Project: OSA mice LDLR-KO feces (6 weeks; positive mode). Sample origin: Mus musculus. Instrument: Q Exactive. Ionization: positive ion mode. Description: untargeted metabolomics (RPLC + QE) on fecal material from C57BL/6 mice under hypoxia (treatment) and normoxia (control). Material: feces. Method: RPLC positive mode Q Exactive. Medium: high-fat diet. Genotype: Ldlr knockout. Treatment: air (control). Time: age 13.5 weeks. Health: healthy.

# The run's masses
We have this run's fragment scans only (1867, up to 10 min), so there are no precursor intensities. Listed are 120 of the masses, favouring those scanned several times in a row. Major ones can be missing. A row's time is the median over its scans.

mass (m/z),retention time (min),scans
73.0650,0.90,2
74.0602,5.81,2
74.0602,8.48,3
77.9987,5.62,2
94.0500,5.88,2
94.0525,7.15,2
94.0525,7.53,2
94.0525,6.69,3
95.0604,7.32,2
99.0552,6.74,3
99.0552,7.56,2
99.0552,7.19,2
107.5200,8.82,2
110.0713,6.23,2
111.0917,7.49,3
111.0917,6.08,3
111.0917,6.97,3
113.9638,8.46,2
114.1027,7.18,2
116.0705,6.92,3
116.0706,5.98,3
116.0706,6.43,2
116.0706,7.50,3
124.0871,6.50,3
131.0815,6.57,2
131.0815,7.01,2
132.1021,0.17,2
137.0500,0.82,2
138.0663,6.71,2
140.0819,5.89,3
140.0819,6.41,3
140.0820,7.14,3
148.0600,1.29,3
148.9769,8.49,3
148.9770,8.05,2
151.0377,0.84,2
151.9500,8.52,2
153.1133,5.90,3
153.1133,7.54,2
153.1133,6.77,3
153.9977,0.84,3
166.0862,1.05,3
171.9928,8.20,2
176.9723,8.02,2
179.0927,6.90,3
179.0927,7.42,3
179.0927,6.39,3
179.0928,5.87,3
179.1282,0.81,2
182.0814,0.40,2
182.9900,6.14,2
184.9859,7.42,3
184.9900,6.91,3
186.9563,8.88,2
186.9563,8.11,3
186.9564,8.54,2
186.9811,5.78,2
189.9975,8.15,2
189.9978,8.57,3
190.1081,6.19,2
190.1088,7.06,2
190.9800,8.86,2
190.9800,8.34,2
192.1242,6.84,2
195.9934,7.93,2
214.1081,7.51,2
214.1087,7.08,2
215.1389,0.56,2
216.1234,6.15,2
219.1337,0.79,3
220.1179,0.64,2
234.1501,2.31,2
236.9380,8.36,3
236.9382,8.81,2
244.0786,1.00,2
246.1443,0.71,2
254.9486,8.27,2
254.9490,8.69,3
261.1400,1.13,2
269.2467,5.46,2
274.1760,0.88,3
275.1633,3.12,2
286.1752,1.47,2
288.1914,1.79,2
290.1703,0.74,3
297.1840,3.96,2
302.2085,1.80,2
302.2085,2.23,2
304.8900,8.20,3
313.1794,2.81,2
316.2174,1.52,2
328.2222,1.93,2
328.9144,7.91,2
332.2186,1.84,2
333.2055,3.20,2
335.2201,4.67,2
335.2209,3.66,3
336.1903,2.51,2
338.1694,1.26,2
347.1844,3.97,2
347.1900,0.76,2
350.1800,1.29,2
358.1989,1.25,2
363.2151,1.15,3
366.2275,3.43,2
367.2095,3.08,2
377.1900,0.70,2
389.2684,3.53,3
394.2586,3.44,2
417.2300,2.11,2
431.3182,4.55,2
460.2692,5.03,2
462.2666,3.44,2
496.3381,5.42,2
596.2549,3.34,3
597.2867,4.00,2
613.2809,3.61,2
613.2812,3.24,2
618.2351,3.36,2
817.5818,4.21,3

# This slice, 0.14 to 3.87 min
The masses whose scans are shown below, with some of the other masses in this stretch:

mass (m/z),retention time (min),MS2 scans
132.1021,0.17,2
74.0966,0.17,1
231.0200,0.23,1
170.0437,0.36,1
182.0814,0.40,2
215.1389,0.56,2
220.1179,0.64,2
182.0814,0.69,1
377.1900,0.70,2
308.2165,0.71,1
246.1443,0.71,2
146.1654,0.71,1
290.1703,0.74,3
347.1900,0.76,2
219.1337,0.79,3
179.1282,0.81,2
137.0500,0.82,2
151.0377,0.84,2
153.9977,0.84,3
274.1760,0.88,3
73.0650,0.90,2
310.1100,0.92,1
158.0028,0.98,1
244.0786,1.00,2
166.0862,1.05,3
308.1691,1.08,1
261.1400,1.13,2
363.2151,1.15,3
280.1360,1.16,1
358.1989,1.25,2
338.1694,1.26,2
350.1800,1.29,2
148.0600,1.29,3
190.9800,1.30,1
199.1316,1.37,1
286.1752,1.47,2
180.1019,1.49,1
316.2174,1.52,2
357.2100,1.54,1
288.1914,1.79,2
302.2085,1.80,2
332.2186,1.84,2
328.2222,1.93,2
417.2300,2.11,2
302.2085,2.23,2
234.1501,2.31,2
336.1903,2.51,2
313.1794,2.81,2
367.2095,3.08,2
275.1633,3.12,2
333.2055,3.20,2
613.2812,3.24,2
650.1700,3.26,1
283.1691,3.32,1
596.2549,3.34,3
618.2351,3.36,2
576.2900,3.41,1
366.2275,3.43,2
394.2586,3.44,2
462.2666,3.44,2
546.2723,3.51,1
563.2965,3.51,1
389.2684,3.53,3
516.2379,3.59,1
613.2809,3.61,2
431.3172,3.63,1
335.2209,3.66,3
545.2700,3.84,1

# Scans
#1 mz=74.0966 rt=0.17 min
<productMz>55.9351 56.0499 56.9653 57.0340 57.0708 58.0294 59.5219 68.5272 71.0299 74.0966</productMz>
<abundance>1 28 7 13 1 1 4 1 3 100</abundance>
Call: Ion formula probably C4H12N+.

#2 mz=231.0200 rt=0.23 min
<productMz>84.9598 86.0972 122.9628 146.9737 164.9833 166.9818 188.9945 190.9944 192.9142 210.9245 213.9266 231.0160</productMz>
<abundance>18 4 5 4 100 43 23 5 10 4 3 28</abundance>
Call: Reads as inorganic or metal-containing ion.

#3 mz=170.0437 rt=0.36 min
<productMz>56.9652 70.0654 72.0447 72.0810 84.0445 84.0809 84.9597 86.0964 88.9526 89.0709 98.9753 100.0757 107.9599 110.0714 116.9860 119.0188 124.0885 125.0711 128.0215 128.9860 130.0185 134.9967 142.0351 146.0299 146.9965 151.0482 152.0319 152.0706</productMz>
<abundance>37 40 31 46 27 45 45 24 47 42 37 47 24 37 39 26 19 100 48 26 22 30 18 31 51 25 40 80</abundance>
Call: Ion formula probably C5H9NNaO4+. Some main peaks are unassigned, so the spectrum may be mixed.

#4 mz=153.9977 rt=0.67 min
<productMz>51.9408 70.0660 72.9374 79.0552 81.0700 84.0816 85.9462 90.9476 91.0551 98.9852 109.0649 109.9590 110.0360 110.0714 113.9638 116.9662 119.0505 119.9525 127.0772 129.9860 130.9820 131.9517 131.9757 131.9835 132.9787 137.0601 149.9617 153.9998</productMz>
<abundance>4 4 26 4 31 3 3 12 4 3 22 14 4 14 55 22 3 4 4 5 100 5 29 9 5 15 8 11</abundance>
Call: Reads as inorganic or metal-containing ion.

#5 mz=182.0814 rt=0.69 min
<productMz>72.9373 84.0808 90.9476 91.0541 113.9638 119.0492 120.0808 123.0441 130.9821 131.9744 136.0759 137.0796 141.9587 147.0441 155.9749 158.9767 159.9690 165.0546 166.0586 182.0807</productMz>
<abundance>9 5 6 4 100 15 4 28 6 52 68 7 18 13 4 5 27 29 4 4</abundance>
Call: Ion formula C9H12NO3+; adduct and structure open. Some main peaks are unassigned, so the spectrum may be mixed.

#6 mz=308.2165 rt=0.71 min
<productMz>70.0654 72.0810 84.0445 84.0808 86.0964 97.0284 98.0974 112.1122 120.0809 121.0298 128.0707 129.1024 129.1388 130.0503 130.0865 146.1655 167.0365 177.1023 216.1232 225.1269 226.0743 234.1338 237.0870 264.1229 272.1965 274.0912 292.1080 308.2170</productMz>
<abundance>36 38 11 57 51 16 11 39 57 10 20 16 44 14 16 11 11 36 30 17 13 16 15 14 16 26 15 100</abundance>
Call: Ion formula probably C13H30N3O5+.
Fragment ions: 70.0654 C4H8N+; 72.0810 C4H10N+; 84.0445 C4H6NO+; 84.0808 C5H10N+; 86.0964 C5H12N+; 97.0284 C5H5O2+; 98.0974 C6H12N+; 112.1122 C7H14N+; 120.0809 C8H10N+; 128.0707 C6H10NO2+; 129.1024 C6H13N2O+; 129.1388 C7H17N2+; 130.0503 C5H8NO3+; 130.0865 C6H12NO2+; 146.1655 C7H20N3+; 177.1023 C10H13N2O+; 216.1232 C10H18NO4+; 234.1338 C10H20NO5+ loss of C3H10N2; 272.1965 C13H26N3O3+ loss of 2 H2O; 308.2170 C13H30N3O5+ (precursor)
Candidates for C13H29N3O5 [M+H]+, with the chance of each: NCCCNCCCCNCC(=O)C(O)C(O)C(O)CO (in silico) 0.12; other 0.88

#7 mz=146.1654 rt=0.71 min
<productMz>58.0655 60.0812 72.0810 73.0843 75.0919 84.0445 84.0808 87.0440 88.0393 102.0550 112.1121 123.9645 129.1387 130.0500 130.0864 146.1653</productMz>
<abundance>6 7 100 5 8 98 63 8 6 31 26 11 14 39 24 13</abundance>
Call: C7H19N3, seen as [M+H]+; assigned to spermidine, NCCCCNCCCN. Some main peaks are unassigned, so the spectrum may be mixed.

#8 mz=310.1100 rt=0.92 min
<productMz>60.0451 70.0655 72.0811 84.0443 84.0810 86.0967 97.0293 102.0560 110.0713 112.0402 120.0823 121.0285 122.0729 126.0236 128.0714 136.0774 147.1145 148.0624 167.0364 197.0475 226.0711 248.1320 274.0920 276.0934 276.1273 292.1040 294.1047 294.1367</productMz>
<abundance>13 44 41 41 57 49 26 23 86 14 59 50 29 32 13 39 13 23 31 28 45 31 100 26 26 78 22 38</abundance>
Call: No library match. No formula scored well. Small ions: 128.0714 C6H10NO2+, 112.0402 C5H6NO2+, 102.0560 C4H8NO2+, 97.0293 C5H5O2+, 86.0967 C5H12N+, 84.0810 C5H10N+, 84.0443 C4H6NO+, 72.0811 C4H10N+, 70.0655 C4H8N+, 60.0451 C2H6NO+.

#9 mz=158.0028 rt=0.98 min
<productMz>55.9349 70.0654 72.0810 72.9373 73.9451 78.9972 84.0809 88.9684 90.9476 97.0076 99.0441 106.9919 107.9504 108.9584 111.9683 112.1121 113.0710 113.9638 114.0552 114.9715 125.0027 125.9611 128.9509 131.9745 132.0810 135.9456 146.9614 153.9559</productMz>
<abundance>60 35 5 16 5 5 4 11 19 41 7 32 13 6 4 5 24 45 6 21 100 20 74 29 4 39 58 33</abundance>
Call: Reads as inorganic or metal-containing ion.

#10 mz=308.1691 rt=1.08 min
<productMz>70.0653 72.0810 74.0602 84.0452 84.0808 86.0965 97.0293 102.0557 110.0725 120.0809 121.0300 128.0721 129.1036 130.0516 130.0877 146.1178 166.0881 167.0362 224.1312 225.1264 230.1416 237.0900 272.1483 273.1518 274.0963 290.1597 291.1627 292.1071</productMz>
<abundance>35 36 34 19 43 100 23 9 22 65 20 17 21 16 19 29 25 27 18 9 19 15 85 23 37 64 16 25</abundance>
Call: Ion formula probably C13H26NO7+.
Fragment ions: 70.0653 C4H8N+; 72.0810 C4H10N+; 74.0602 C3H8NO+; 84.0452 C4H6NO+; 84.0808 C5H10N+; 86.0965 C5H12N+; 97.0293 C5H5O2+; 102.0557 C4H8NO2+; 120.0809 C8H10N+; 146.1178 C7H16NO2+; 272.1483 C13H22NO5+ loss of 2 H2O; 290.1597 C13H24NO6+ loss of H2O

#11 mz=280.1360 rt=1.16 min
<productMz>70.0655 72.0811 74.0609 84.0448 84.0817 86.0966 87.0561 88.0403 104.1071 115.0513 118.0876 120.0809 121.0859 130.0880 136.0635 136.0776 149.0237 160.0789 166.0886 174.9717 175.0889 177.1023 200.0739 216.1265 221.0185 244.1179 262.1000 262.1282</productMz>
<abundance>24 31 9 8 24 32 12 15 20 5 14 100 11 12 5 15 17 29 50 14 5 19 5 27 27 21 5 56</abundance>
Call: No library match. No formula scored well. Small ions: 120.0809 C8H10N+, 104.1071 C5H14NO+, 88.0403 C3H6NO2+, 86.0966 C5H12N+, 84.0817 C5H10N+, 84.0448 C4H6NO+, 74.0609 C3H8NO+, 72.0811 C4H10N+, 70.0655 C4H8N+.

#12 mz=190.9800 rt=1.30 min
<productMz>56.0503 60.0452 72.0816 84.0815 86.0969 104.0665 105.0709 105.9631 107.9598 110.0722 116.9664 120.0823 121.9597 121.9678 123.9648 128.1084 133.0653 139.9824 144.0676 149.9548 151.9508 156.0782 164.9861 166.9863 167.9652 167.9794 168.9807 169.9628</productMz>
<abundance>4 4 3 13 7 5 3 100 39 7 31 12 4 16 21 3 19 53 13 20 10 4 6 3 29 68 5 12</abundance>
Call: Reads as inorganic or metal-containing ion.

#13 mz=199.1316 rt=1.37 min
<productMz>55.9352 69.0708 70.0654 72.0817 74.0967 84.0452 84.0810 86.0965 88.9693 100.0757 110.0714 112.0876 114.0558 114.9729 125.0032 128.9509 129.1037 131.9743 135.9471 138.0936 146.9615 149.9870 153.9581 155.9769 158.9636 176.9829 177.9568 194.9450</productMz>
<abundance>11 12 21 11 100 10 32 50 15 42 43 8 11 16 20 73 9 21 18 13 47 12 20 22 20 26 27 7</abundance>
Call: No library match. No formula scored well. Small ions: 74.0967 C4H12N+.

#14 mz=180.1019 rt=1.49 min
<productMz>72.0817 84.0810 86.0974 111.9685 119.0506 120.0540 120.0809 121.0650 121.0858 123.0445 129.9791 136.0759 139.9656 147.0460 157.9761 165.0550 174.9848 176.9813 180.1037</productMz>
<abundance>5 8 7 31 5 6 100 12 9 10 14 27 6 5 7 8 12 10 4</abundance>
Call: Tentatively Methyl l-phenylalaninate, COC(=O)C(N)Cc1ccccc1 (C10H13NO2, [M+H]+).
Fragment ions: 72.0817 C4H10N+; 84.0810 C5H10N+ loss of C5H4O2; 120.0809 C8H10N+ loss of C2H4O2; 121.0650 C8H9O+ loss of C2H5NO; 123.0445 C7H7O2+ loss of C3H7N; 136.0759 C8H10NO+ loss of C2H4O; 180.1037 C10H14NO2+ (precursor)
Candidates for C10H13NO2 [M+H]+, with the chance of each: Methyl l-phenylalaninate, COC(=O)C(N)Cc1ccccc1 0.68; other 0.32

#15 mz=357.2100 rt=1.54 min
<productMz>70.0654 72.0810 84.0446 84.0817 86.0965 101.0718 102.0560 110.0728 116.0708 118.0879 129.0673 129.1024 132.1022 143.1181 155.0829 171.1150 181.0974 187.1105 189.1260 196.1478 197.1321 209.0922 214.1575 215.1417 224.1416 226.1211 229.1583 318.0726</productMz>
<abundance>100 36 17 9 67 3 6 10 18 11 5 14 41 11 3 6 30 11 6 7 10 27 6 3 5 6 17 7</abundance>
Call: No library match. No formula scored well. Small ions: 116.0708 C5H10NO2+, 102.0560 C4H8NO2+, 86.0965 C5H12N+, 84.0817 C5H10N+, 84.0446 C4H6NO+, 72.0810 C4H10N+, 70.0654 C4H8N+.

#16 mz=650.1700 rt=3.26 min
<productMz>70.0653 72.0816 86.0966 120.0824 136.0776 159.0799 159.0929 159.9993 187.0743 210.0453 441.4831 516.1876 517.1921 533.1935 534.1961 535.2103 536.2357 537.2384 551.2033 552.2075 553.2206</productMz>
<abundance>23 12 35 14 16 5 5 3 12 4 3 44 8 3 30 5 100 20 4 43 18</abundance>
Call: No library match. No formula scored well. Small ions: 86.0966 C5H12N+, 72.0816 C4H10N+, 70.0653 C4H8N+.

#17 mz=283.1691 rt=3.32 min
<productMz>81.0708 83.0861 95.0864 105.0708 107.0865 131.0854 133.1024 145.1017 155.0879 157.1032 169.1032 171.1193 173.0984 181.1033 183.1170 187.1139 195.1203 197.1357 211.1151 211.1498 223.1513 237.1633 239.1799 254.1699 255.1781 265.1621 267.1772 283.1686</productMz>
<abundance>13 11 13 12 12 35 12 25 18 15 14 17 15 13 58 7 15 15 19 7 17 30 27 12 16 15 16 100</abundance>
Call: Ion formula C19H23O2+; adduct and structure open. Possibly formed in the source.

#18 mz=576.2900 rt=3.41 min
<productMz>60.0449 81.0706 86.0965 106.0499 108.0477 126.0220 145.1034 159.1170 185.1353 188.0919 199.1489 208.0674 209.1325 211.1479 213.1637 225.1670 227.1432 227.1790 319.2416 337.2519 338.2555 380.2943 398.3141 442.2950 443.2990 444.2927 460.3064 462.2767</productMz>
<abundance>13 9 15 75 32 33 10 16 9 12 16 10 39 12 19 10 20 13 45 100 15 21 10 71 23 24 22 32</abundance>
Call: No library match. No formula scored well. Small ions: 159.1170 C12H15+, 106.0499 C3H8NO3+, 86.0965 C5H12N+, 81.0706 C6H9+, 60.0449 C2H6NO+.

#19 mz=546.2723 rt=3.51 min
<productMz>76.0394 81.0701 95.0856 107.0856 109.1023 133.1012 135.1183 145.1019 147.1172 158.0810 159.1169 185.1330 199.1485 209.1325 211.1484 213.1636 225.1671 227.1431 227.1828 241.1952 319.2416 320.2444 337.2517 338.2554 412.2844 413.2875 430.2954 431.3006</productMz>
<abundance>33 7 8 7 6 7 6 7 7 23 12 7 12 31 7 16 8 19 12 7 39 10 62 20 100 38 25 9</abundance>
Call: [M+H]+ of C26H43NO9S; a weak lead is CC(CCC(=O)NCC(=O)O)C1CCC2C3C(O)CC4CC(OS(=O)(=O)O)CCC4(C)C3CC(O)C12C or something close to it. Likely class: Steroids and steroid derivatives.
Fragment ions: 76.0394 C2H6NO2+; 81.0701 C6H9+; 95.0856 C7H11+; 107.0856 C8H11+; 133.1012 C10H13+; 145.1019 C11H13+; 147.1172 C11H15+; 158.0810 C7H12NO3+; 159.1169 C12H15+; 185.1330 C14H17+; 199.1485 C15H19+; 209.1325 C16H17+; 211.1484 C16H19+; 213.1636 C16H21+; 225.1671 C14H25S+; 227.1431 C16H19O+; 227.1828 C14H27S+; 241.1952 C18H25+; 319.2416 C24H31+; 337.2517 C24H33O+; 412.2844 C23H40O6+•
Candidates for C26H43NO9S [M+H]+, with the chance of each: CC(CCC(=O)NCC(=O)O)C1CCC2C3C(O)CC4CC(OS(=O)(=O)O)CCC4(C)C3CC(O)C12C 0.20; CC(CCC(=O)NCC(=O)O)C1CCC2C3C(OS(=O)(=O)O)CC4CC(O)CCC4(C)C3CC(O)C12C 0.06; other 0.74

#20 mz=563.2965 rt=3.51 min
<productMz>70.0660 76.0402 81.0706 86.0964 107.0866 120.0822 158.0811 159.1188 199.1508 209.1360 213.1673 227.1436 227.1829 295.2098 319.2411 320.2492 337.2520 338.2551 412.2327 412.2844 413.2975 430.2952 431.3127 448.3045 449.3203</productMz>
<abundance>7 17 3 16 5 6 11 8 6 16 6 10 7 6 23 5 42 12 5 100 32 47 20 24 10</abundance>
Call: Comes out with scan 19, and together they fit one molecule, C26H43NO9S, as [M+H]+ there and [M+NH4]+ here. [M+NH4]+ of C26H43NO9S; a weak lead is CC(CCC(=O)NCC(=O)O)C1CCC2C3C(O)CC4CC(OS(=O)(=O)O)CCC4(C)C3CC(O)C12C or something close to it. Likely class: Steroids and steroid derivatives.
Fragment ions: 70.0660 C4H8N+; 76.0402 C2H6NO2+; 86.0964 C5H12N+; 107.0866 C8H11+; 158.0811 C7H12NO3+; 199.1508 C12H23S+; 209.1360 C13H21S+; 213.1673 C13H25S+; 227.1436 C16H19O+; 227.1829 C14H27S+; 412.2844 C23H40O6+•; 431.3127 C22H43N2O6+; 449.3203 C22H45N2O7+
Candidates for C26H43NO9S [M+NH4]+, with the chance of each: CC(CCC(=O)NCC(=O)O)C1CCC2C3C(O)CC4CC(OS(=O)(=O)O)CCC4(C)C3CC(O)C12C 0.27; CC(CCC(=O)NCC(=O)O)C1CCC2C3C(OS(=O)(=O)O)CC4CC(O)CCC4(C)C3CC(O)C12C 0.08; other 0.65

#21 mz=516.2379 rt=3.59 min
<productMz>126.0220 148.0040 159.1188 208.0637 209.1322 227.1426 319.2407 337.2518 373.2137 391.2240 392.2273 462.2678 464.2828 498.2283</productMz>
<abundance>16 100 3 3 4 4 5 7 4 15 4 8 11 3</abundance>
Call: Ion C26H39NNaO6S+, likely [M+Na]+ of C26H39NO6S; structure open. Likely class: Steroids and steroid derivatives.
Fragment ions: 126.0220 C2H8NO3S+; 391.2240 C24H32NaO3+

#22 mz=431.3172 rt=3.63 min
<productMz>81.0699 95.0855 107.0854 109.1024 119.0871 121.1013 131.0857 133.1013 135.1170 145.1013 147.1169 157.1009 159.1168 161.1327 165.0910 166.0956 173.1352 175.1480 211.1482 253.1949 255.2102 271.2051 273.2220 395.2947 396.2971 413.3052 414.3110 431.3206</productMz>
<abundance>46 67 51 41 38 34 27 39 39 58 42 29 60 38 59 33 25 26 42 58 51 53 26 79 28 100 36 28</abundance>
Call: Likely CC(CCCC(CO)C(=O)O)C1CCC2C3C(O)CC4CC(O)CCC4(C)C3CC(O)C12C or a close isomer (C27H46O6, [M+H-2H2O]+). Likely class: Steroids and steroid derivatives.
Fragment ions: 81.0699 C6H9+; 95.0855 C7H11+; 107.0854 C8H11+; 121.1013 C9H13+; 131.0857 C10H11+; 133.1013 C10H13+; 135.1170 C10H15+; 145.1013 C11H13+; 147.1169 C11H15+; 157.1009 C12H13+; 159.1168 C12H15+; 161.1327 C12H17+; 165.0910 C10H13O2+; 175.1480 C13H19+; 211.1482 C16H19+; 253.1949 C19H25+; 255.2102 C19H27+; 271.2051 C19H27O+; 273.2220 C19H29O+; 395.2947 C27H39O2+ loss of 2 H2O; 413.3052 C27H41O3+ loss of H2O; 431.3206 C27H43O4+ (precursor)
Candidates for C27H46O6 [M+H-2H2O]+, with the chance of each: CC(CCCC(CO)C(=O)O)C1CCC2C3C(O)CC4CC(O)CCC4(C)C3CC(O)C12C 0.30; CC(CCC(O)C(C)C(=O)O)C1CCC2C3C(O)CC4CC(O)CCC4(C)C3CC(O)C12C 0.07; CC(CC(O)CC(C)C1CCC2C3C(O)CC4CC(O)CCC4(C)C3CC(O)C12C)C(=O)O 0.04; other 0.59

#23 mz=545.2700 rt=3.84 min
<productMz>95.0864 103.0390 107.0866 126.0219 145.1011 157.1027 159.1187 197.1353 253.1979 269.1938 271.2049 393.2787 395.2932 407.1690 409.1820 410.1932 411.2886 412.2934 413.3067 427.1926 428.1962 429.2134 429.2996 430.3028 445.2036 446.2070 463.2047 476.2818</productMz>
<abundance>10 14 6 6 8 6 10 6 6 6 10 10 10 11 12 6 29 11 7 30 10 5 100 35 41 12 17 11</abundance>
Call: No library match. No formula scored well. Small ions: 145.1011 C11H13+, 107.0866 C8H11+, 103.0390 C4H7O3+, 95.0864 C7H11+.

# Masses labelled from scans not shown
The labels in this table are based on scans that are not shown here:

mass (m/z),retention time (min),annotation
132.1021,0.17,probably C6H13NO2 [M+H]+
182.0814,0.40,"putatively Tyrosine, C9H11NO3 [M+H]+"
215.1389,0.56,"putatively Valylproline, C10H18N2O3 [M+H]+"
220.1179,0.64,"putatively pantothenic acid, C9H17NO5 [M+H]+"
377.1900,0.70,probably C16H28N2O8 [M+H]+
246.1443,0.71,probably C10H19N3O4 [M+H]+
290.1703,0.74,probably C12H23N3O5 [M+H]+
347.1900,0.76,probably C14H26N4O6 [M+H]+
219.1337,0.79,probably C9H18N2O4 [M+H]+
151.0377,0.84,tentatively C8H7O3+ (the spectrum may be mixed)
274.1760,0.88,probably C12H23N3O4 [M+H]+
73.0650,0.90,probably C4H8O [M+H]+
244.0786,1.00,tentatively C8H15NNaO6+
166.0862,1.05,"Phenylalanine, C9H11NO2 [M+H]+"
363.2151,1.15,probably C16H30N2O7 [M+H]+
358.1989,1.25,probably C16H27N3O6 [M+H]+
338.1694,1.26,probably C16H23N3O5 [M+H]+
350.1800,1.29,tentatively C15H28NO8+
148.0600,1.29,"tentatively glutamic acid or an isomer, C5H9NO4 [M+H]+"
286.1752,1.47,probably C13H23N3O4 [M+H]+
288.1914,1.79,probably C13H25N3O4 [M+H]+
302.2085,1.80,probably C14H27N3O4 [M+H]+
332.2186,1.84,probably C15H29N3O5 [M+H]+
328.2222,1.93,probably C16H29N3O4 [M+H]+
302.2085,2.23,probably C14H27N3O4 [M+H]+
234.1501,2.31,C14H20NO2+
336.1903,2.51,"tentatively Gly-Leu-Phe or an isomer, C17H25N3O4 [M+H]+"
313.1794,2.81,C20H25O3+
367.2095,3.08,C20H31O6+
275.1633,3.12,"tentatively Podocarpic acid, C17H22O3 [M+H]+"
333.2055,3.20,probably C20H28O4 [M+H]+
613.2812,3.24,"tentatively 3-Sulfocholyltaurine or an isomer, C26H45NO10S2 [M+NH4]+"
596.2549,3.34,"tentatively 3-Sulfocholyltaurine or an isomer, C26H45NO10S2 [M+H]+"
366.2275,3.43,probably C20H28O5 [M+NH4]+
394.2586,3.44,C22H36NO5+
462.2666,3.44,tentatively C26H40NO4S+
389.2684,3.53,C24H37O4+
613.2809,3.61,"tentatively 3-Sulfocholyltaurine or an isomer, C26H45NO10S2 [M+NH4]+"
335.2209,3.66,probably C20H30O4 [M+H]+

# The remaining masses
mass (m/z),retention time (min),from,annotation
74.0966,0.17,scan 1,tentatively C4H12N+
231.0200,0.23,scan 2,probably an inorganic or metal-containing ion
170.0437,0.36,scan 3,tentatively C5H9NNaO4+ (the spectrum may be mixed)
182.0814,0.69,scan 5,probably C9H12NO3+ (the spectrum may be mixed)
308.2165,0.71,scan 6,tentatively C13H30N3O5+
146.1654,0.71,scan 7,"likely spermidine, C7H19N3 [M+H]+ (the spectrum may be mixed)"
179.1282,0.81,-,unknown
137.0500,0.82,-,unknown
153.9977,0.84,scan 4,probably an inorganic or metal-containing ion
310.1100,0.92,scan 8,unknown
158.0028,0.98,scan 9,probably an inorganic or metal-containing ion
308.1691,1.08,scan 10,tentatively C13H26NO7+
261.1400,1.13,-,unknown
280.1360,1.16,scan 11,unknown
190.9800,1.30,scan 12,probably an inorganic or metal-containing ion
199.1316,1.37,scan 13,unknown
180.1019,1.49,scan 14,"tentatively Methyl l-phenylalaninate, C10H13NO2 [M+H]+"
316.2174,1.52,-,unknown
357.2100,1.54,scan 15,unknown
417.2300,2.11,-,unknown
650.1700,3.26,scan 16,unknown
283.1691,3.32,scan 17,probably C19H23O2+
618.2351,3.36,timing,probably [M+Na]+ of the molecule that gives 596.2549 (tentatively 3-Sulfocholyltaurine or an isomer)
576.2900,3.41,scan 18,unknown
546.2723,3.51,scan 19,"tentatively CC(CCC(=O)NCC(=O)O)C1CCC2C3C(O)CC4CC(OS(=O)(=O)O)CCC4(C)C3CC(O)C12C or an isomer, C26H43NO9S [M+H]+"
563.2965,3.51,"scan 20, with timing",probably [M+NH4]+ of the molecule that gives 546.2723 (C26H43NO9S)
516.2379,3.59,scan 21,probably C26H39NO6S [M+Na]+
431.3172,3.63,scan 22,"likely CC(CCCC(CO)C(=O)O)C1CCC2C3C(O)CC4CC(O)CCC4(C)C3CC(O)C12C or an isomer, C27H46O6 [M+H-2H2O]+"
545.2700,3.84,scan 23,unknown

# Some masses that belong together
- At 3.34 min, 2 masses probably come from one molecule, tentatively 3-Sulfocholyltaurine or an isomer (C26H45NO10S2): 596.2549 [M+H]+ and 618.2351 [M+Na]+.
- At 3.51 min, 2 masses probably come from one molecule, tentatively CC(CCC(=O)NCC(=O)O)C1CCC2C3C(O)CC4CC(OS(=O)(=O)O)CCC4(C)C3CC(O)C12C or an isomer (C26H43NO9S): 546.2723 [M+H]+ and 563.2965 [M+NH4]+.